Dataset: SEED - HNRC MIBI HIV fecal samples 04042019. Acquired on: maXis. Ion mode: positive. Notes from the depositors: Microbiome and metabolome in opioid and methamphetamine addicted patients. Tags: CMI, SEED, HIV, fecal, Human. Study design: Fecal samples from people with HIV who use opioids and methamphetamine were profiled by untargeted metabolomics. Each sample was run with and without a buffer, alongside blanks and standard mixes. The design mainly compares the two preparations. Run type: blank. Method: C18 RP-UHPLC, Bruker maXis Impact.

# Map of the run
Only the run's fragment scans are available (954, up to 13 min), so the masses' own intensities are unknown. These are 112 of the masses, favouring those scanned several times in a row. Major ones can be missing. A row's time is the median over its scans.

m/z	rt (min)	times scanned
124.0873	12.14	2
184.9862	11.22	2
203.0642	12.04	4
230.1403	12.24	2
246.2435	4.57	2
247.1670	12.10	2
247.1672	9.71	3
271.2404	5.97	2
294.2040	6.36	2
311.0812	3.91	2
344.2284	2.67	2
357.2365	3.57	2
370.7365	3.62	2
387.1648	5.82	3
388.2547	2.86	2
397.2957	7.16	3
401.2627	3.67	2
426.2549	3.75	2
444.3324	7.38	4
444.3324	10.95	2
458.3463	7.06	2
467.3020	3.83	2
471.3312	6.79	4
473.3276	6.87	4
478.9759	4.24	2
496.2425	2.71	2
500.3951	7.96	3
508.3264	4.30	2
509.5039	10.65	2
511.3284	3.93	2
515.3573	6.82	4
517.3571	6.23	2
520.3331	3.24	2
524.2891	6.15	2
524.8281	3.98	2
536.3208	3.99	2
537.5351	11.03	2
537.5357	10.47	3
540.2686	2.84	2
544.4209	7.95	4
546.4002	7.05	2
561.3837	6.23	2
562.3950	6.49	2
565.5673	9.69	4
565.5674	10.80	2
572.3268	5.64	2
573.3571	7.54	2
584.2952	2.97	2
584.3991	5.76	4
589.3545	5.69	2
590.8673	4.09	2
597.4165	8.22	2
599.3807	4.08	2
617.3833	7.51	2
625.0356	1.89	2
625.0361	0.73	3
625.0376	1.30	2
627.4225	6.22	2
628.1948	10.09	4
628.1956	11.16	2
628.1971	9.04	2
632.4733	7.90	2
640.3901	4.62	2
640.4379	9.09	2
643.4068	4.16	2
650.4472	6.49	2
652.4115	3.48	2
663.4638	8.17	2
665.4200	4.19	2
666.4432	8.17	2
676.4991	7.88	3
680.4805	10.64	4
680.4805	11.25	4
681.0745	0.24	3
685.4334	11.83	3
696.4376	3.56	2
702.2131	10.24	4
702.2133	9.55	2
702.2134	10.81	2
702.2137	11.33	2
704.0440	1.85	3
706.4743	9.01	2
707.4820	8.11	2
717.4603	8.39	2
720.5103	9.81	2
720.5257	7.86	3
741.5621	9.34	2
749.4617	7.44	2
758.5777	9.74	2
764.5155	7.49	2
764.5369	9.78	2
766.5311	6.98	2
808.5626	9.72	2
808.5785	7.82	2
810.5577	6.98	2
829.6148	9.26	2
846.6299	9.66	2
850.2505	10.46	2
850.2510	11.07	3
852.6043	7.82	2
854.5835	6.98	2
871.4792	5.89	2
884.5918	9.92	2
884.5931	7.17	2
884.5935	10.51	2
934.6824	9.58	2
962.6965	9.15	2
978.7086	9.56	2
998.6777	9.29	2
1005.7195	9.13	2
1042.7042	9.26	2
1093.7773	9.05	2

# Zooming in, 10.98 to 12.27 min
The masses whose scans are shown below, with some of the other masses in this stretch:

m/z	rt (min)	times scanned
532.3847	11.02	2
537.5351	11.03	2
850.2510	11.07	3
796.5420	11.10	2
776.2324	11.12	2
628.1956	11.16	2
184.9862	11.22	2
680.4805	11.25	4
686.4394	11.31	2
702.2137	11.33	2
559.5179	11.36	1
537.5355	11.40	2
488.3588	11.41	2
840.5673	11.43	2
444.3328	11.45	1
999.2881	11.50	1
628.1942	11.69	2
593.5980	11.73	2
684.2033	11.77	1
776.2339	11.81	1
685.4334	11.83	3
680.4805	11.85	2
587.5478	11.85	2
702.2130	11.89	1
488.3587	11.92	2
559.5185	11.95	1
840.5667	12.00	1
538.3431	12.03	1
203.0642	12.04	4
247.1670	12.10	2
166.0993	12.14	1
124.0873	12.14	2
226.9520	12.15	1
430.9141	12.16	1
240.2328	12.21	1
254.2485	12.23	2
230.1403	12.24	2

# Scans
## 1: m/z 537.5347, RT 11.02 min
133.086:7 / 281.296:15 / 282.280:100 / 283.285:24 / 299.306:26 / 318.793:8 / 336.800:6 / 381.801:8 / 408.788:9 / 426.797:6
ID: Best ion formula, uncertain: C34H69N2O2+. This spectrum alone may not be enough to confirm it.
Candidates for C34H68N2O2 [M+H]+, with the chance of each: N-[2-(hexadecanoylamino)ethyl]hexadecanamide, CCCCCCCCCCCCCCCC(=O)NCCNC(=O)CCCCCCCCCCCCCCC (0.42); something else (0.58)
Assigned peaks: m/z 299.306 C18H39N2O+; m/z 282.280 C18H36NO+; m/z 281.296 C18H37N2+

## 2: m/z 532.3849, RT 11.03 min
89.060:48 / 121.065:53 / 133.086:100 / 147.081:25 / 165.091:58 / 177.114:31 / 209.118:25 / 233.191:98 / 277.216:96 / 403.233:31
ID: [M+NH4]+ of C28H50O8, probably CC(C)(C)CC(C)(C)c1ccc(OCCOCCOCCOCCOCCOCCOCCO)cc1. Class: Benzene and substituted derivatives.
Candidates for C28H50O8 [M+NH4]+, with the chance of each: CC(C)(C)CC(C)(C)c1ccc(OCCOCCOCCOCCOCCOCCOCCO)cc1 (0.76); something else (0.24)
Assigned peaks: m/z 403.233 C20H35O8+ from *c1ccc(OCCOCCOCCOCCOCCOCCOCCO)cc1; m/z 277.216 C18H29O2+ from *CCOCCOc1ccc(C(C)(C)CC(C)(C)C)cc1; m/z 233.191 C16H25O+ from *CCOc1ccc(C(C)(C)CC(C)(C)C)cc1; m/z 209.118 C12H17O3+; m/z 121.065 C8H9O+

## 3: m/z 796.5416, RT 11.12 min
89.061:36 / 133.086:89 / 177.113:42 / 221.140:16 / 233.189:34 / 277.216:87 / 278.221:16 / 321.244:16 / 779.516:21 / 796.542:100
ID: Tentatively Triton X-100.13, CC(C)(C)CC(C)(C)c1ccc(OCCOCCOCCOCCOCCOCCOCCOCCOCCOCCOCCOCCOCCO)cc1 or a related isomer (C40H74O14, [M+NH4]+).
Candidates for C40H74O14 [M+NH4]+, with the chance of each: Triton X-100.13, CC(C)(C)CC(C)(C)c1ccc(OCCOCCOCCOCCOCCOCCOCCOCCOCCOCCOCCOCCOCCO)cc1 (0.33); CCCCCCCCc1ccc(OCCOCCOCCOCCOCCOCCOCCOCCOCCOCCOCCOCCOCCO)cc1 (0.11); something else (0.56)
Assigned peaks: m/z 796.542 C40H78NO14+ (precursor); m/z 779.516 C40H75O14+ (loss of NH3); m/z 321.244 C20H33O3+; m/z 277.216 C18H29O2+; m/z 233.189 C16H25O+; m/z 89.061 C4H9O2+

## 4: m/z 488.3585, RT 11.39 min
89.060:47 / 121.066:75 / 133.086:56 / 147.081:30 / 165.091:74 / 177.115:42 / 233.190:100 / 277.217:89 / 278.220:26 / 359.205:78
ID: Composition C26H50NO7+; not identified further. Class: Benzene and substituted derivatives.
Assigned peaks: m/z 359.205 C18H31O7+ (loss of C8H19N); m/z 233.190 C16H25O+; m/z 121.066 C8H9O+

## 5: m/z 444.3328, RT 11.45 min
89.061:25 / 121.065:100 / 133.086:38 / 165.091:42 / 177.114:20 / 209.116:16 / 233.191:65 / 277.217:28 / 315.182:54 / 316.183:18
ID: [M+NH4]+ of C24H42O6; best candidate, uncertain: CC(C)(C)CC(C)(C)c1ccc(OCCOCCOCCOCCOCCO)cc1. Class: Benzene and substituted derivatives.
Candidates for C24H42O6 [M+NH4]+, with the chance of each: CC(C)(C)CC(C)(C)c1ccc(OCCOCCOCCOCCOCCO)cc1 (0.68); CCCCCC(C)(C)c1ccc(OCCOCCOCCOCCOCCO)cc1 (0.04); something else (0.28)
Assigned peaks: m/z 315.182 C16H27O6+ (loss of C8H19N); m/z 233.191 C16H25O+; m/z 209.116 C12H17O3+; m/z 121.065 C8H9O+

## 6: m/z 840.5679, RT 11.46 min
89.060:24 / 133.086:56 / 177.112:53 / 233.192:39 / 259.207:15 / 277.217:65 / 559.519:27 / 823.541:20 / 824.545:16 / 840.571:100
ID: Composition C42H82NO15+; not identified further.
Assigned peaks: m/z 840.571 C42H82NO15+ (precursor); m/z 824.545 C41H78NO15+ (loss of CH4); m/z 823.541 C42H79O15+ (loss of NH3); m/z 277.217 C18H29O2+; m/z 259.207 C18H27O+; m/z 233.192 C16H25O+; m/z 89.060 C4H9O2+

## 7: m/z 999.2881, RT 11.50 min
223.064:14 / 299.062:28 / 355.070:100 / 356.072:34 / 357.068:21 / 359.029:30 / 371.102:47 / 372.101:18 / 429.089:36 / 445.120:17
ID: Reads as siloxane background ion.

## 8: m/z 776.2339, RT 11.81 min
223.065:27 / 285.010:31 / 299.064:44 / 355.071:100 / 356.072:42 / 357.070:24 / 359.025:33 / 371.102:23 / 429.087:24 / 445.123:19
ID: Reads as siloxane background ion.

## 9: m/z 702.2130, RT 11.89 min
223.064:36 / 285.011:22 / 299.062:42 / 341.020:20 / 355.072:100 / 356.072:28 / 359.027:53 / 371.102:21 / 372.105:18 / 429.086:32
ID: Reads as siloxane background ion.

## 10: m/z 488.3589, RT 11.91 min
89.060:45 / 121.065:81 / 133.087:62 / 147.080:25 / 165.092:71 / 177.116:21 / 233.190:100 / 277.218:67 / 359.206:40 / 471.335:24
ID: Composition C26H50NO7+; not identified further. Class: Benzene and substituted derivatives.
Assigned peaks: m/z 471.335 C26H47O7+ (loss of NH3); m/z 359.206 C18H31O7+ (loss of C8H19N); m/z 233.190 C16H25O+; m/z 121.065 C8H9O+

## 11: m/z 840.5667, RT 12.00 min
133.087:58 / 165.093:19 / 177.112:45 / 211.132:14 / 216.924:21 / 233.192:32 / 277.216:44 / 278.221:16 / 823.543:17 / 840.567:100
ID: Best ion formula, uncertain: C42H82NO15+.
Candidates for C42H78O15 [M+NH4]+, with the chance of each: Triton X-100.14, CC(C)(C)CC(C)(C)c1ccc(OCCOCCOCCOCCOCCOCCOCCOCCOCCOCCOCCOCCOCCOCCO)cc1 (0.07); CCCCCCCCc1ccc(OCCOCCOCCOCCOCCOCCOCCOCCOCCOCCOCCOCCOCCOCCO)cc1 (0.06); something else (0.87)
Assigned peaks: m/z 840.567 C42H82NO15+ (precursor); m/z 823.543 C42H79O15+ (loss of NH3); m/z 277.216 C18H29O2+; m/z 233.192 C16H25O+; m/z 211.132 C12H19O3+

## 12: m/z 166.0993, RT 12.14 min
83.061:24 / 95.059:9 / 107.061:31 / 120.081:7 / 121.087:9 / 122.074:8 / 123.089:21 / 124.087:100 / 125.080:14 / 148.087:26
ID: Small ions: 83.061 C4H7N2+.

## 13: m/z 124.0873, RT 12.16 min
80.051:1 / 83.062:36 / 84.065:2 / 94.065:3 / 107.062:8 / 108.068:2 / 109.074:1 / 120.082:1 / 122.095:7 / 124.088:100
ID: Composition C6H10N3+; not identified further. Class: Diazines. May be an in-source fragment.
Assigned peaks: m/z 124.088 C6H10N3+ (precursor); m/z 83.062 C4H7N2+ (loss of C2H3N)

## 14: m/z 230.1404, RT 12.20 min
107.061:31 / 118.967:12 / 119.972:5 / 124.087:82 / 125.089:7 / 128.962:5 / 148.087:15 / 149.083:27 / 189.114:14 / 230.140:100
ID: Composition C12H16N5+; not identified further. Class: Diazines.
Assigned peaks: m/z 230.140 C12H16N5+ (precursor); m/z 189.114 C10H13N4+ (loss of C2H3N); m/z 149.083 C7H9N4+ (loss of C5H7N); m/z 148.087 C8H10N3+ (loss of C4H6N2); m/z 124.087 C6H10N3+ (loss of C6H6N2); m/z 107.061 C6H7N2+ (loss of C6H9N3)

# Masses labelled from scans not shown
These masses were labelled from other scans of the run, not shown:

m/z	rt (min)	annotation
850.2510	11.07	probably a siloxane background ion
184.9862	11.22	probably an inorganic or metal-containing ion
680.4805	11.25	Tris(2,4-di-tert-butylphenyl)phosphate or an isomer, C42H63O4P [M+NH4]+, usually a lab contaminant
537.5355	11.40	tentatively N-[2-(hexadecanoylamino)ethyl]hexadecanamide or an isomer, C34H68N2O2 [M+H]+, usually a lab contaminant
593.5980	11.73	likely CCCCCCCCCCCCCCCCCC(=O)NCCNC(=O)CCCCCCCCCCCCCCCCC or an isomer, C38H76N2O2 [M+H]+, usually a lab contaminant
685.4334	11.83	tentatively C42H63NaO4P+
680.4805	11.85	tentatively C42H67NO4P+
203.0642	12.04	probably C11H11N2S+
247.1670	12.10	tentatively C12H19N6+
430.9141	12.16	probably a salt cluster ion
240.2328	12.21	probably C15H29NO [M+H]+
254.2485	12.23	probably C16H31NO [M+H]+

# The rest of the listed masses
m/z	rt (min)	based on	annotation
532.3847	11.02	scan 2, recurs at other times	likely CC(C)(C)CC(C)(C)c1ccc(OCCOCCOCCOCCOCCOCCOCCO)cc1, C28H50O8 [M+NH4]+, usually a lab contaminant (perhaps background, or a peak's tail)
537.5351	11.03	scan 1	tentatively C34H69N2O2+
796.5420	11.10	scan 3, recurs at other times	tentatively Triton X-100.13 or an isomer, C40H74O14 [M+NH4]+, usually a lab contaminant (perhaps background, or a peak's tail)
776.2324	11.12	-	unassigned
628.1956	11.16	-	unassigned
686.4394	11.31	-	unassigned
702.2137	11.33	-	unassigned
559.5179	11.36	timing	probably [M+Na]+ of the molecule that gives 537.5355 (tentatively N-[2-(hexadecanoylamino)ethyl]hexadecanamide or an isomer), usually a lab contaminant
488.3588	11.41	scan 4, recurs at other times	C26H50NO7+ (perhaps background, or a peak's tail)
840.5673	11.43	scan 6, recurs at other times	C42H82NO15+ (perhaps background, or a peak's tail)
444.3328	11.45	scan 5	tentatively CC(C)(C)CC(C)(C)c1ccc(OCCOCCOCCOCCOCCO)cc1, C24H42O6 [M+NH4]+, usually a lab contaminant
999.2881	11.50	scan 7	probably a siloxane background ion
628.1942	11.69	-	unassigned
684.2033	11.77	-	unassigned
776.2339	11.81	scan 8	probably a siloxane background ion
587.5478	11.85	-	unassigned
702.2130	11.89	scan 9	probably a siloxane background ion
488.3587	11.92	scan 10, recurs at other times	C26H50NO7+ (perhaps background, or a peak's tail)
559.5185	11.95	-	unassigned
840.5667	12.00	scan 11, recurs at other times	tentatively C42H82NO15+ (perhaps background, or a peak's tail)
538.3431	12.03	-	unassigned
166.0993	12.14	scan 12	unassigned
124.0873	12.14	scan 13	C6H10N3+
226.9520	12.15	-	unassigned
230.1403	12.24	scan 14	C12H16N5+

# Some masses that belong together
- At 11.40 min, 2 masses probably come from one molecule, tentatively N-[2-(hexadecanoylamino)ethyl]hexadecanamide or an isomer (C34H68N2O2), usually a lab contaminant: 537.5355 [M+H]+ and 559.5179 [M+Na]+.